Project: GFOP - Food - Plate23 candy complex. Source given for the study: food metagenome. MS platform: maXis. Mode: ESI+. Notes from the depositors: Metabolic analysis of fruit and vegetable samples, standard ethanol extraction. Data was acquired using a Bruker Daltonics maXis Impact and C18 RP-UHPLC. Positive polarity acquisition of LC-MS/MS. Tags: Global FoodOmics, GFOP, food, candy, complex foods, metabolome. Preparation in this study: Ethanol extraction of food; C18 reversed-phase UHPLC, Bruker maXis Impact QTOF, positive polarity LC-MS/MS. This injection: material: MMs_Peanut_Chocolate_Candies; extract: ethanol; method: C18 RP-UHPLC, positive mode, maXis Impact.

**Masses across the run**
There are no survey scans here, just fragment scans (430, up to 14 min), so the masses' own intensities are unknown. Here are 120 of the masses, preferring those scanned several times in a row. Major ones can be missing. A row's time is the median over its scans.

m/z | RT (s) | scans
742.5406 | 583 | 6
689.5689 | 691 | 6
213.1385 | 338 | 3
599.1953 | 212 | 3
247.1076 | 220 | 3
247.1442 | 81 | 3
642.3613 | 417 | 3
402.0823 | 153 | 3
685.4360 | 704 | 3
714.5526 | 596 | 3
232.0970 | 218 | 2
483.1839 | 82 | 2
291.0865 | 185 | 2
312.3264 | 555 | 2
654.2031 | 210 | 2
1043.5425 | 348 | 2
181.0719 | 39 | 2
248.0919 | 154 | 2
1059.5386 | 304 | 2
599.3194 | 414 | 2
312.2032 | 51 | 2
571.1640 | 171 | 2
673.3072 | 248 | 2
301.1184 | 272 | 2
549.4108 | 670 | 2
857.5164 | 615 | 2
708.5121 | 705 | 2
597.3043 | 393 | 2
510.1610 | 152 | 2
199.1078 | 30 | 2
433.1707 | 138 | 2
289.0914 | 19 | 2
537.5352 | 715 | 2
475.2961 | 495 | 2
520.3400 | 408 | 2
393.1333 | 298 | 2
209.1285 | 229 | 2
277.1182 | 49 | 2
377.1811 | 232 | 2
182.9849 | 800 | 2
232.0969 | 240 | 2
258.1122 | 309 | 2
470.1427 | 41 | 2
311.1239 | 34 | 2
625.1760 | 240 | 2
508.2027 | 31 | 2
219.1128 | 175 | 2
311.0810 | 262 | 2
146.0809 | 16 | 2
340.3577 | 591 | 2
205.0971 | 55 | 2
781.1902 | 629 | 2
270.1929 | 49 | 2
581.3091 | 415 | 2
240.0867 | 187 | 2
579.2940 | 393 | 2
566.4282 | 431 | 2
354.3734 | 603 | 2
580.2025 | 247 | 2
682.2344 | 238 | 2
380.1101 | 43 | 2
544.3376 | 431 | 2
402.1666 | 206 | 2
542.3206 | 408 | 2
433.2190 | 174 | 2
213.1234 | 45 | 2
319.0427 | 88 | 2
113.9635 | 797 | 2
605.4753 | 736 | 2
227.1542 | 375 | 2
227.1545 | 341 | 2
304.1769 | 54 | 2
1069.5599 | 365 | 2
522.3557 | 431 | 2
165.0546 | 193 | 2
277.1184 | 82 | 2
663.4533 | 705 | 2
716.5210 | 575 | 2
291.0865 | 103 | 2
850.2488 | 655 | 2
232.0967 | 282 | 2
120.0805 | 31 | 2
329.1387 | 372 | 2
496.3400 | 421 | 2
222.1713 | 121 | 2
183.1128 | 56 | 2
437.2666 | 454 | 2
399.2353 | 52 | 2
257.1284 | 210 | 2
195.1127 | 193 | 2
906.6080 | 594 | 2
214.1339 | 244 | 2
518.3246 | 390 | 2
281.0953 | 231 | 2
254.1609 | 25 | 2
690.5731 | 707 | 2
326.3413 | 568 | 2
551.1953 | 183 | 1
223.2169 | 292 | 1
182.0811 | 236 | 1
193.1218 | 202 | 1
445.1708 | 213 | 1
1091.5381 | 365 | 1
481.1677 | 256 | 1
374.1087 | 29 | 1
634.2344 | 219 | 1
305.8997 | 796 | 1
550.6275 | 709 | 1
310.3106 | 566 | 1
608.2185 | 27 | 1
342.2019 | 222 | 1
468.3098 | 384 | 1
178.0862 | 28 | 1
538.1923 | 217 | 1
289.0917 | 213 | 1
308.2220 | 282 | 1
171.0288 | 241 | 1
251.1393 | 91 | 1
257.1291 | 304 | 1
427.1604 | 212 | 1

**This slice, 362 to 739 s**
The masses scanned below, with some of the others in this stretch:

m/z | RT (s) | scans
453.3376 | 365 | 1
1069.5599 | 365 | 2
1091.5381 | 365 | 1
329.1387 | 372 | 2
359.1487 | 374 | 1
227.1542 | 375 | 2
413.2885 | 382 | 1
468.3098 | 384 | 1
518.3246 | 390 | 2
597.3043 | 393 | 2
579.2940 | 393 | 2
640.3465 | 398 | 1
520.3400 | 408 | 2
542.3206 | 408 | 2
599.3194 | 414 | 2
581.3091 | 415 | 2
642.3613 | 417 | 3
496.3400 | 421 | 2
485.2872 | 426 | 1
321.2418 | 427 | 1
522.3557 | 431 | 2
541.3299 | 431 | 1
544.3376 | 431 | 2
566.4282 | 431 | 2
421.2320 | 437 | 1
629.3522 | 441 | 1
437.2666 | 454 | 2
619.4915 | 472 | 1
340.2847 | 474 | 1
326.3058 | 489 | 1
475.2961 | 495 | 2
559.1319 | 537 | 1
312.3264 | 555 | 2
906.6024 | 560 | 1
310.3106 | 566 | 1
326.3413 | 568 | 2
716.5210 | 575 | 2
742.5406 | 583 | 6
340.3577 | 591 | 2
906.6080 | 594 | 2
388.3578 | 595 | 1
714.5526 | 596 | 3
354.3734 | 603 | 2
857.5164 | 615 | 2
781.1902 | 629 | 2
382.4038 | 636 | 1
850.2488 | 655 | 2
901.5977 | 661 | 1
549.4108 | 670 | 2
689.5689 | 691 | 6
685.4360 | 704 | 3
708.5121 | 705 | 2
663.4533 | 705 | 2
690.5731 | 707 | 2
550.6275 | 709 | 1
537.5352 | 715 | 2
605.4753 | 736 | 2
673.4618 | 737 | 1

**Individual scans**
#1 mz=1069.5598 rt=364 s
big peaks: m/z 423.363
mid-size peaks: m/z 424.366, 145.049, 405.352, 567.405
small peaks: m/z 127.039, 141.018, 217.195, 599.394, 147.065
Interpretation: [M+H]+ of C54H84O21; probably Soyasaponin bg, CC1=C(O)C(=O)CC(OC2CC(C)(C)CC3C4=CCC5C6(C)CCC(OC7OC(C(=O)O)C(O)C(O)C7OC7OC(CO)C(O)C(O)C7OC7OC(C)C(O)C(O)C7O)C(C)(CO)C6CCC5(C)C4(C)CCC23C)O1 or a near isomer. Estimated probability 0.72.
Peak formulas, by exact mass:
  599.394 C36H55O7+
  423.363 C30H47O+
  405.352 C30H45+
  217.195 C16H25+
  147.065 C6H11O4+
  145.049 C6H9O4+
  141.018 C6H5O4+
  127.039 C6H7O3+

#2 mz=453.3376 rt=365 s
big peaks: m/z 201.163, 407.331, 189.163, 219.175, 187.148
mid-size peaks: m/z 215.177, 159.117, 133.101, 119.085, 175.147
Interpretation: The ion is C30H45O3+. Estimated probability 1.00.
Peak formulas, by exact mass:
  407.331 C29H43O+ (loss of CH2O2)
  219.175 C15H23O+
  201.163 C15H21+
  189.163 C14H21+
  187.148 C14H19+
  175.147 C13H19+
  159.117 C12H15+
  133.101 C10H13+
  119.085 C9H11+

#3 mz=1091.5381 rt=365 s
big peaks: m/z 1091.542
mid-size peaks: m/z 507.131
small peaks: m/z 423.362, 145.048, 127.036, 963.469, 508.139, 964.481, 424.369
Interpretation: Appears at about the same time as scan 1, and the two masses fit one molecule, C54H84O21, as [M+H]+ there and [M+Na]+ here. [M+Na]+ of C54H84O21; probably Soyasaponin bg, CC1=C(O)C(=O)CC(OC2CC(C)(C)CC3C4=CCC5C6(C)CCC(OC7OC(C(=O)O)C(O)C(O)C7OC7OC(CO)C(O)C(O)C7OC7OC(C)C(O)C(O)C7O)C(C)(CO)C6CCC5(C)C4(C)CCC23C)O1 or a near isomer. Estimated probability 0.77.
Peak formulas, by exact mass:
  1091.542 C54H84NaO21+ precursor
  423.362 C30H47O+
  145.048 C4H10NaO4+
  127.036 C4H8NaO3+

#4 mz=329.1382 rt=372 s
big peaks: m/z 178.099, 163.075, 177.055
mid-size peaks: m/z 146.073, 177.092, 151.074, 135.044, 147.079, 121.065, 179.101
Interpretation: The ion is C19H21O5+. Estimated probability 0.99.
Ranked candidates:
  Kadsurenin M, COc1ccc(C2Oc3c(OC)cc(C=O)cc3C2C)cc1OC as [M+H]+: 0.05
  COc1ccc(C2Oc3cc(C(C)=O)ccc3OC2C)cc1OC as [M+H]+ (in silico): 0.04
  COc1ccc(C(O)C(C)Oc2ccc(C=O)cc2OC)cc1OC as [M+H-H2O]+ (in silico): 0.03
  not listed: 0.88
Peak formulas, by exact mass:
  178.099 C11H14O2+•
  177.055 C10H9O3+
  163.075 C10H11O2+
  147.079 C10H11O+
  146.073 C10H10O+•
  135.044 C8H7O2+
  121.065 C8H9O+

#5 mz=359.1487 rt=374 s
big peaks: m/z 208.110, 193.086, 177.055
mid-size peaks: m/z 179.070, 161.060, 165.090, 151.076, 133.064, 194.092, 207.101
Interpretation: Ion C20H23O6+, likely [M+H]+ of C20H22O6; structure open. Estimated probability 0.75.
Ranked candidates for C20H22O6 [M+H]+:
  COc1cc(C2Oc3cc(C(C)=O)ccc3OC2C)cc(OC)c1OC (in silico): 0.15
  not listed: 0.85
Peak formulas, by exact mass:
  208.110 C12H16O3+•
  207.101 C12H15O3+
  193.086 C11H13O3+
  179.070 C10H11O3+
  177.055 C10H9O3+
  165.090 C10H13O2+
  161.060 C10H9O2+
  151.076 C9H11O2+
  133.064 C9H9O+

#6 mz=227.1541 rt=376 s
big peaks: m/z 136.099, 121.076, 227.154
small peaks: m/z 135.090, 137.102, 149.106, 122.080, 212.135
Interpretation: Ion C15H19N2+, likely [M+H]+ of C15H18N2; structure open. Estimated probability 0.98.
Ranked candidates for C15H18N2 [M+H]+:
  2,3,5-trimethyl-6-(2-phenylethyl)pyrazine, Cc1nc(C)c(CCc2ccccc2)nc1C: 0.24
  not listed: 0.76
Peak formulas, by exact mass:
  227.154 C15H19N2+ precursor
  149.106 C9H13N2+ (loss of C6H6)
  136.099 C8H12N2+•
  121.076 C7H9N2+

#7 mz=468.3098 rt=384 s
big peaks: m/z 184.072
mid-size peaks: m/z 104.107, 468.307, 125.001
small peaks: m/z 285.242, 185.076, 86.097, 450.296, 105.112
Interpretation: [M+H]+ of LPC 14:0, C22H46NO7P (rule-based lipid annotation).
Peak formulas, by exact mass:
  468.307 C22H47NO7P+ precursor
  450.296 C22H45NO6P+ (loss of H2O)
  285.242 C17H33O3+
  184.072 C5H15NO4P+
  104.107 C5H14NO+
  86.097 C5H12N+

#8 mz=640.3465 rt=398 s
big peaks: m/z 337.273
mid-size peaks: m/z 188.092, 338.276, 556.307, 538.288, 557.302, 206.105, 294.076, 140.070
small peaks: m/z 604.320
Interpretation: Ion C29H55NO12P+, likely [M+H]+ of C29H54NO12P; structure open. Estimated probability 0.97. Class: Glycerophospholipids.
Ranked candidates for C29H54NO12P [M+H]+:
  CCCCCC=CCC=CCCCCCCCC(=O)OCC(O)COP(=O)(O)OCCNCC1(O)OCC(O)C(O)C1O: 0.44
  CCCCCC=CCC=CCCCCCCCC(=O)OC(CO)COP(=O)(O)OCCNCC1(O)OCC(O)C(O)C1O: 0.27
  Hexosyl LPE 18:2, CCCCCC=CCC=CCCCCCCCC(=O)OC(CO)COP(=O)(O)OCCNC1OC(CO)C(O)C(O)C1O: 0.06
  not listed: 0.23
Peak formulas, by exact mass:
  337.273 C21H37O3+
  294.076 C17H12NO4+
  140.070 C7H10NO2+

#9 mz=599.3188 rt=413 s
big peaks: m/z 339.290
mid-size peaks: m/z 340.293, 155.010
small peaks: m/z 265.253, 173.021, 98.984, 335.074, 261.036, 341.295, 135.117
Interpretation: Ion C27H52O12P+, likely [M+H]+ of C27H51O12P; structure open. Estimated probability 0.99.
Peak formulas, by exact mass:
  339.290 C21H39O3+
  265.253 C18H33O+
  155.010 C3H8O5P+

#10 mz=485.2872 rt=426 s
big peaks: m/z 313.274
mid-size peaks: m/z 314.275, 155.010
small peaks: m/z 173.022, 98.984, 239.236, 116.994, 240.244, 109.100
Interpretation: Lipid LPG 16:0 (C22H45O9P, [M+H]+), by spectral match.
Peak formulas, by exact mass:
  313.274 C19H37O3+
  239.236 C16H31O+
  173.022 C3H10O6P+
  155.010 C3H8O5P+

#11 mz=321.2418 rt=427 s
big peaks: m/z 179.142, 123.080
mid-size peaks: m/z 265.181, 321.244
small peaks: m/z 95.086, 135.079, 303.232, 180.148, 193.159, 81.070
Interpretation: The ion is C20H33O3+. Estimated probability 1.00.
Peak formulas, by exact mass:
  321.244 C20H33O3+ precursor
  303.232 C20H31O2+ (loss of H2O)
  193.159 C13H21O+
  179.142 C12H19O+
  123.080 C8H11O+
  95.086 C7H11+
  81.070 C6H9+

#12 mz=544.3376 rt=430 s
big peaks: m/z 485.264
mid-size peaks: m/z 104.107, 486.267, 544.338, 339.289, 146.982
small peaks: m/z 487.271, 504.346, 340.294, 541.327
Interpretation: Ion C26H52NNaO7P+, likely [M+Na]+ of C26H52NO7P; structure open. Estimated probability 0.99.
Peak formulas, by exact mass:
  485.264 C23H43NaO7P+ (loss of C3H9N)
  339.289 C21H39O3+
  146.982 C2H5NaO4P+
  104.107 C5H14NO+

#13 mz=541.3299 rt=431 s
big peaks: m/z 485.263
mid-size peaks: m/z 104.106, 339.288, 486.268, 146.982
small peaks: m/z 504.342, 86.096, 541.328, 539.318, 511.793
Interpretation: Fragments with one fitting formula: 104.106 C5H14NO+, 86.096 C5H12N+. Commonly read as 104.106 (choline), though other structures fit.

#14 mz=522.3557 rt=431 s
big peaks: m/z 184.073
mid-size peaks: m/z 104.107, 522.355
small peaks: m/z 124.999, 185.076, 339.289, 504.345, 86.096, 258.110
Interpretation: Comes out with scan 12, and together they fit one molecule, C26H52NO7P, as [M+Na]+ there and [M+H]+ here. LPC 18:1, C26H52NO7P, [M+H]+; lysophosphatidylcholine by its class-specific fragments.
Peak formulas, by exact mass:
  522.355 C26H53NO7P+ precursor
  504.345 C26H51NO6P+ (loss of H2O)
  339.289 C21H39O3+
  184.073 C5H15NO4P+
  124.999 C2H6O4P+
  104.107 C5H14NO+

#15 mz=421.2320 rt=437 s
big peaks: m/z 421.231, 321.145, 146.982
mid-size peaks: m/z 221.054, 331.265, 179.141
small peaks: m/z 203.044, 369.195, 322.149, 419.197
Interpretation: Tri(butoxyethyl)phosphate, CCCCOCCOP(=O)(OCCOCCCC)OCCOCCCC or a close isomer (C18H39O7P, [M+Na]+). Estimated probability 1.00.
Peak formulas, by exact mass:
  421.231 C18H39NaO7P+ precursor
  321.145 C12H27NaO6P+
  221.054 C6H15NaO5P+
  203.044 C6H13NaO4P+
  179.141 C10H20NaO+
  146.982 C2H5NaO4P+

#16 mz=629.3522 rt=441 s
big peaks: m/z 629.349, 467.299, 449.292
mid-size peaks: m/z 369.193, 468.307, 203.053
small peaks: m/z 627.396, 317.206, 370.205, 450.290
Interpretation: Ion C30H54NaO12+, likely [M+Na]+ of C30H54O12; structure open.

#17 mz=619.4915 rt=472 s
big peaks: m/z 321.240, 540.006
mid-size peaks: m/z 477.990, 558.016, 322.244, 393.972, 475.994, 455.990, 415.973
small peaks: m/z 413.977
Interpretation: The ion is C36H68NaO6+. Much of the strong signal is not assigned to this ion.

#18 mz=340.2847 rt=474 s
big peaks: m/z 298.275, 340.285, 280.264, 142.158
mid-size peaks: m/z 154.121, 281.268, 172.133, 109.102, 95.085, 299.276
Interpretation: Ion formula probably C20H38NO3+. The call may need more than this one scan.

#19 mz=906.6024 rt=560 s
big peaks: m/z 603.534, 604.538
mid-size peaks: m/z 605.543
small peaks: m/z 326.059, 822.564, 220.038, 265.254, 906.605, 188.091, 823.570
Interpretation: The ion is C47H89NO13P+. Estimated probability 0.99.
Peak formulas, by exact mass:
  906.605 C47H89NO13P+ precursor
  823.570 C43H84O12P+ (loss of C4H5NO)
  822.564 C46H81NO9P+
  603.534 C39H71O4+
  188.091 C8H14NO4+

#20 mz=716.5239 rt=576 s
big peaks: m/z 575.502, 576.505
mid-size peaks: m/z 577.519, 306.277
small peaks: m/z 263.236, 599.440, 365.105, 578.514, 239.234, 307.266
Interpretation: The ion is C39H75NO8P+. Estimated probability 1.00.
Peak formulas, by exact mass:
  599.440 C34H64O6P+
  578.514 C36H68NO4+
  577.519 C37H69O4+
  575.502 C37H67O4+
  306.277 C20H36NO+
  263.236 C18H31O+

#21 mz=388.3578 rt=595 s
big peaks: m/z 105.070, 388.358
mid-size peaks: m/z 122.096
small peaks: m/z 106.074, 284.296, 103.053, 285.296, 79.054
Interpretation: [M+H]+ of C26H45NO; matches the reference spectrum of C(CC)CCCCCCCCCCCCCCC(=O)NCCc1ccccc1. Branching and double-bond position are not determined by this spectrum.
Peak formulas, by exact mass:
  388.358 C26H46NO+ precursor
  284.296 C18H38NO+
  122.096 C8H12N+
  105.070 C8H9+
  103.053 C8H7+
  79.054 C6H7+

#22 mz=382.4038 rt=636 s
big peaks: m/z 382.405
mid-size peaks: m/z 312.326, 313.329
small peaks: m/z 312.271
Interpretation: The ion is C25H52NO+. Estimated probability 0.98.
Ranked candidates for C25H51NO [M+H]+:
  amylamine-C20:0, CCCCCCCCCCCCCCCCCCCC(=O)NCCCCC: 0.35
  not listed: 0.65
Peak formulas, by exact mass:
  382.405 C25H52NO+ precursor
  312.326 C20H42NO+ (loss of C5H10)

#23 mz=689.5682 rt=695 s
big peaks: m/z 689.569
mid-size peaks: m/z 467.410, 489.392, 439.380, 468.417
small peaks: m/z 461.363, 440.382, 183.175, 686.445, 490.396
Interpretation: Ion formula probably C41H78NaO6+.
Peak formulas, by exact mass:
  689.569 C41H78NaO6+ precursor
  489.392 C29H54NaO4+
  467.410 C29H55O4+

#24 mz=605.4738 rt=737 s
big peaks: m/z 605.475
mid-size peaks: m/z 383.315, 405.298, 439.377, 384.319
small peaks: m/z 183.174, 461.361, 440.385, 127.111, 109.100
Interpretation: Ion C35H66NaO6+, likely [M+Na]+ of C35H66O6; structure open. Estimated probability 0.99.
Peak formulas, by exact mass:
  605.475 C35H66NaO6+ precursor
  461.361 C27H50NaO4+
  405.298 C23H42NaO4+
  383.315 C23H43O4+
  183.174 C12H23O+
  127.111 C8H15O+
  109.100 C8H13+

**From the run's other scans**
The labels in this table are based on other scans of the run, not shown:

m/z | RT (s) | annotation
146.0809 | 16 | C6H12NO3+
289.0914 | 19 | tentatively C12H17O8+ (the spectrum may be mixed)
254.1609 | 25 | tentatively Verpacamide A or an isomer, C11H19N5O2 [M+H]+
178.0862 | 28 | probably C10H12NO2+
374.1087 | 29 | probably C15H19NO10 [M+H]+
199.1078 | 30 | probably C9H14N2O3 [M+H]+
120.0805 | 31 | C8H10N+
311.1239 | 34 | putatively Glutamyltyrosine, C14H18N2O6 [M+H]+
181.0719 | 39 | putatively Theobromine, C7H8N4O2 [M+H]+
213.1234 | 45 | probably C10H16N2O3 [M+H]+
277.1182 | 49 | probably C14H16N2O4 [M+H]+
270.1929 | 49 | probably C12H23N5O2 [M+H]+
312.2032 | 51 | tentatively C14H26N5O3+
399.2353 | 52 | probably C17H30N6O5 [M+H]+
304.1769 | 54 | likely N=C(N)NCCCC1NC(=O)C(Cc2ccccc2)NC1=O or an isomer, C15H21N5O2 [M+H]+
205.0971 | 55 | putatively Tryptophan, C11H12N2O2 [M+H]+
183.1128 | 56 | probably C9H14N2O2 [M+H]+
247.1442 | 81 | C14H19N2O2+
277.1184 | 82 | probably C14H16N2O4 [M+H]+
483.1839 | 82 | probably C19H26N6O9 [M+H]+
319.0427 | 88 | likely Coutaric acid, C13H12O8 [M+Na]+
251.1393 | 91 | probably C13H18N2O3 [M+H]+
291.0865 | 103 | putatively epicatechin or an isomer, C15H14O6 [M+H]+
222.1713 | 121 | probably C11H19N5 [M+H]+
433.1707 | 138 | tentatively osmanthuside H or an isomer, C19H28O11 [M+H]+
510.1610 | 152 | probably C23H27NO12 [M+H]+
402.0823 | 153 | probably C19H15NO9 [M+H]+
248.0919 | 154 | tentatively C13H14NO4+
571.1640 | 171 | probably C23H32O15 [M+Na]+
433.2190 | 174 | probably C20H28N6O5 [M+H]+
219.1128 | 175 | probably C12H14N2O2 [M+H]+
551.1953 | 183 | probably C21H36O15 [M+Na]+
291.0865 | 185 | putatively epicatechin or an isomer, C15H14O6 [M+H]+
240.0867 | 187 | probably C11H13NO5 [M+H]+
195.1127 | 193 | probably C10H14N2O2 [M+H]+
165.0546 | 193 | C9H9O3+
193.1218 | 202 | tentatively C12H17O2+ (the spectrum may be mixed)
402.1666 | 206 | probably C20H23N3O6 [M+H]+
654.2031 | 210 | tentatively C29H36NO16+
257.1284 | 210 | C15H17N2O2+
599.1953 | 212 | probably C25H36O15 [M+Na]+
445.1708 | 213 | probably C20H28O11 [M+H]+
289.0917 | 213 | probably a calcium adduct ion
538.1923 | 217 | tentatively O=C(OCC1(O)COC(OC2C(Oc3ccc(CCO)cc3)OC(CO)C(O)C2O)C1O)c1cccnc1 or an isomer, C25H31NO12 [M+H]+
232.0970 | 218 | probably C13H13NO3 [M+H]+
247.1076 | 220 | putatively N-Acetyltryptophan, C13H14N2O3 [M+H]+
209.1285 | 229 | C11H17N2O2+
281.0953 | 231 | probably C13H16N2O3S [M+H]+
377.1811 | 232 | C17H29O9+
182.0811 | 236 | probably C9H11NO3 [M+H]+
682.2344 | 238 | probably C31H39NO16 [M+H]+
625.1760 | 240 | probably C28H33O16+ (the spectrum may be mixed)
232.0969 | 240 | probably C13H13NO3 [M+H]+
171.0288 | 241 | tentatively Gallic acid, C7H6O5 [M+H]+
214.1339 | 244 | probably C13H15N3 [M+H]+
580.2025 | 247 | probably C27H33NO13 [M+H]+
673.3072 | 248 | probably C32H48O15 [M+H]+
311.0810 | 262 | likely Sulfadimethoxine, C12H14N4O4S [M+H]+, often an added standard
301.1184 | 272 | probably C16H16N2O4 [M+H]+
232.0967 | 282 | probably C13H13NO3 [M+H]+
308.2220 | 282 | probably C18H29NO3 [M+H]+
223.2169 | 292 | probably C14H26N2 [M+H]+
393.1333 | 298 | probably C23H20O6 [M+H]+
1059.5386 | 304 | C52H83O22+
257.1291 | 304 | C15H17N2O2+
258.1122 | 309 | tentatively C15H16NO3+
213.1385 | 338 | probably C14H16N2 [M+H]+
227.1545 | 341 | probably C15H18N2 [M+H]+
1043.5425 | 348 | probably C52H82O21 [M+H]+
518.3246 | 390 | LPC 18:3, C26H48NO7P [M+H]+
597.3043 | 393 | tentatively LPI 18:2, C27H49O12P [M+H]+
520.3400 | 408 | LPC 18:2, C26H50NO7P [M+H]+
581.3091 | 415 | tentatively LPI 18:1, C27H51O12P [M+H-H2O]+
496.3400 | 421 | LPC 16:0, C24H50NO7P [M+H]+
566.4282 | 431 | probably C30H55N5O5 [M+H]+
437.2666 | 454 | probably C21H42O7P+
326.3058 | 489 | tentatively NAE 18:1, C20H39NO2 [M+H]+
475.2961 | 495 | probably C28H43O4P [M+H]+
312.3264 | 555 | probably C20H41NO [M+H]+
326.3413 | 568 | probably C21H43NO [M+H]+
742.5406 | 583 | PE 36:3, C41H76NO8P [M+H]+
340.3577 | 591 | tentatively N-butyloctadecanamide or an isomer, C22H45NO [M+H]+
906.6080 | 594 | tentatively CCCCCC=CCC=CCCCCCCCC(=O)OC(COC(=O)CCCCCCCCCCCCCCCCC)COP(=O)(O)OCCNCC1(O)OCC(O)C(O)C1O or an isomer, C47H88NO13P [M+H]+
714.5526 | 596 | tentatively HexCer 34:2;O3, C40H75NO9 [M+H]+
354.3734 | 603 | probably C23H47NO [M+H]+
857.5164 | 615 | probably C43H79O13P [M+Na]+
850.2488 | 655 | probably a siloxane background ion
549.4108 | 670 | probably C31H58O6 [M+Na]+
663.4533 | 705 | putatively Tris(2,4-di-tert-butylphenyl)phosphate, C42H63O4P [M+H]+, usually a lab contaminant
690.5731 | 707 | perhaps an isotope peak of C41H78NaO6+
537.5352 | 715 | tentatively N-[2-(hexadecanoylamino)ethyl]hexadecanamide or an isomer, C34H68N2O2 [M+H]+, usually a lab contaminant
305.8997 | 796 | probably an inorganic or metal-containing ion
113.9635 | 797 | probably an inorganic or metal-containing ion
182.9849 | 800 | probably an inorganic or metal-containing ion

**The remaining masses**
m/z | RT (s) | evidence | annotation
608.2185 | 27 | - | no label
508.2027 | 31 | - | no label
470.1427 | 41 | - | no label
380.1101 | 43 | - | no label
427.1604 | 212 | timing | probably [M+H-H2O]+ of the molecule that gives 445.1708 (C20H28O11)
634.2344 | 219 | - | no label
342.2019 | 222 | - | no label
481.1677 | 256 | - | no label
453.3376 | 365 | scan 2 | C30H45O3+
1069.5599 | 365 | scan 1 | likely Soyasaponin bg or an isomer, C54H84O21 [M+H]+
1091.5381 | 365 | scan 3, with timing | probably [M+Na]+ of the molecule that gives 1069.5599 (likely Soyasaponin bg or an isomer)
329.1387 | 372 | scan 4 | C19H21O5+
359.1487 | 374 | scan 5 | probably C20H22O6 [M+H]+
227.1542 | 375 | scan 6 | probably C15H18N2 [M+H]+
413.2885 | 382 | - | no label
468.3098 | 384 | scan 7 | LPC 14:0, C22H46NO7P [M+H]+
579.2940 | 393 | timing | probably [M+H-H2O]+ of the molecule that gives 597.3043 (tentatively LPI 18:2)
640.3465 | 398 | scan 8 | probably C29H54NO12P [M+H]+
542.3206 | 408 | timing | probably [M+Na]+ of the molecule that gives 520.3400 (LPC 18:2)
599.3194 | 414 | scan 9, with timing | probably [M+H]+ of the molecule that gives 581.3091 (tentatively LPI 18:1)
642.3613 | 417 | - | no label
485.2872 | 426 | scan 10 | putatively LPG 16:0, C22H45O9P [M+H]+
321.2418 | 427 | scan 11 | C20H33O3+
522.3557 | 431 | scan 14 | LPC 18:1, C26H52NO7P [M+H]+
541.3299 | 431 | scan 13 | no label
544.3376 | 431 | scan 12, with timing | probably [M+Na]+ of the molecule that gives 522.3557 (LPC 18:1)
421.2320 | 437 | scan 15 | Tri(butoxyethyl)phosphate or an isomer, C18H39O7P [M+Na]+, usually a lab contaminant
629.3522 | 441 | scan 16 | probably C30H54O12 [M+Na]+
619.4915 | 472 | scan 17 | probably C36H68NaO6+ (the spectrum may be mixed)
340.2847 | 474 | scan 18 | tentatively C20H38NO3+
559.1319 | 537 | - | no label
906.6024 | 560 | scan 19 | C47H89NO13P+
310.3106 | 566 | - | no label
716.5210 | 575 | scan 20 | C39H75NO8P+
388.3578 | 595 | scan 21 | putatively CCCCCCCCCCCCCCCCCC(=O)NCCc1ccccc1 or an isomer, C26H45NO [M+H]+
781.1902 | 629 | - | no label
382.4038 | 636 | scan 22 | C25H52NO+
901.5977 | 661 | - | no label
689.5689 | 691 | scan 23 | tentatively C41H78NaO6+
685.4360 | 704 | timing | probably [M+Na]+ of the molecule that gives 663.4533 (putatively Tris(2,4-di-tert-butylphenyl)phosphate), usually a lab contaminant
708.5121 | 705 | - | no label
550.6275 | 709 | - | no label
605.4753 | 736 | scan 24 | probably C35H66O6 [M+Na]+
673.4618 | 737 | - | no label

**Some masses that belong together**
- At 213 s, 2 masses probably come from one molecule, C20H28O11: 445.1708 [M+H]+ and 427.1604 [M+H-H2O]+.
- At 365 s, 2 masses probably come from one molecule, likely Soyasaponin bg or an isomer (C54H84O21): 1069.5599 [M+H]+ and 1091.5381 [M+Na]+.
- At 393 s, 2 masses probably come from one molecule, tentatively LPI 18:2 (C27H49O12P): 597.3043 [M+H]+ and 579.2940 [M+H-H2O]+.
- At 408 s, 2 masses probably come from one molecule, LPC 18:2 (C26H50NO7P): 520.3400 [M+H]+ and 542.3206 [M+Na]+.
- At 415 s, 2 masses probably come from one molecule, tentatively LPI 18:1 (C27H51O12P): 581.3091 [M+H-H2O]+ and 599.3194 [M+H]+.
- At 431 s, 2 masses probably come from one molecule, LPC 18:1 (C26H52NO7P): 522.3557 [M+H]+ and 544.3376 [M+Na]+.
- At 705 s, 2 masses probably come from one molecule, putatively Tris(2,4-di-tert-butylphenyl)phosphate (C42H63O4P), usually a lab contaminant: 663.4533 [M+H]+ and 685.4360 [M+Na]+.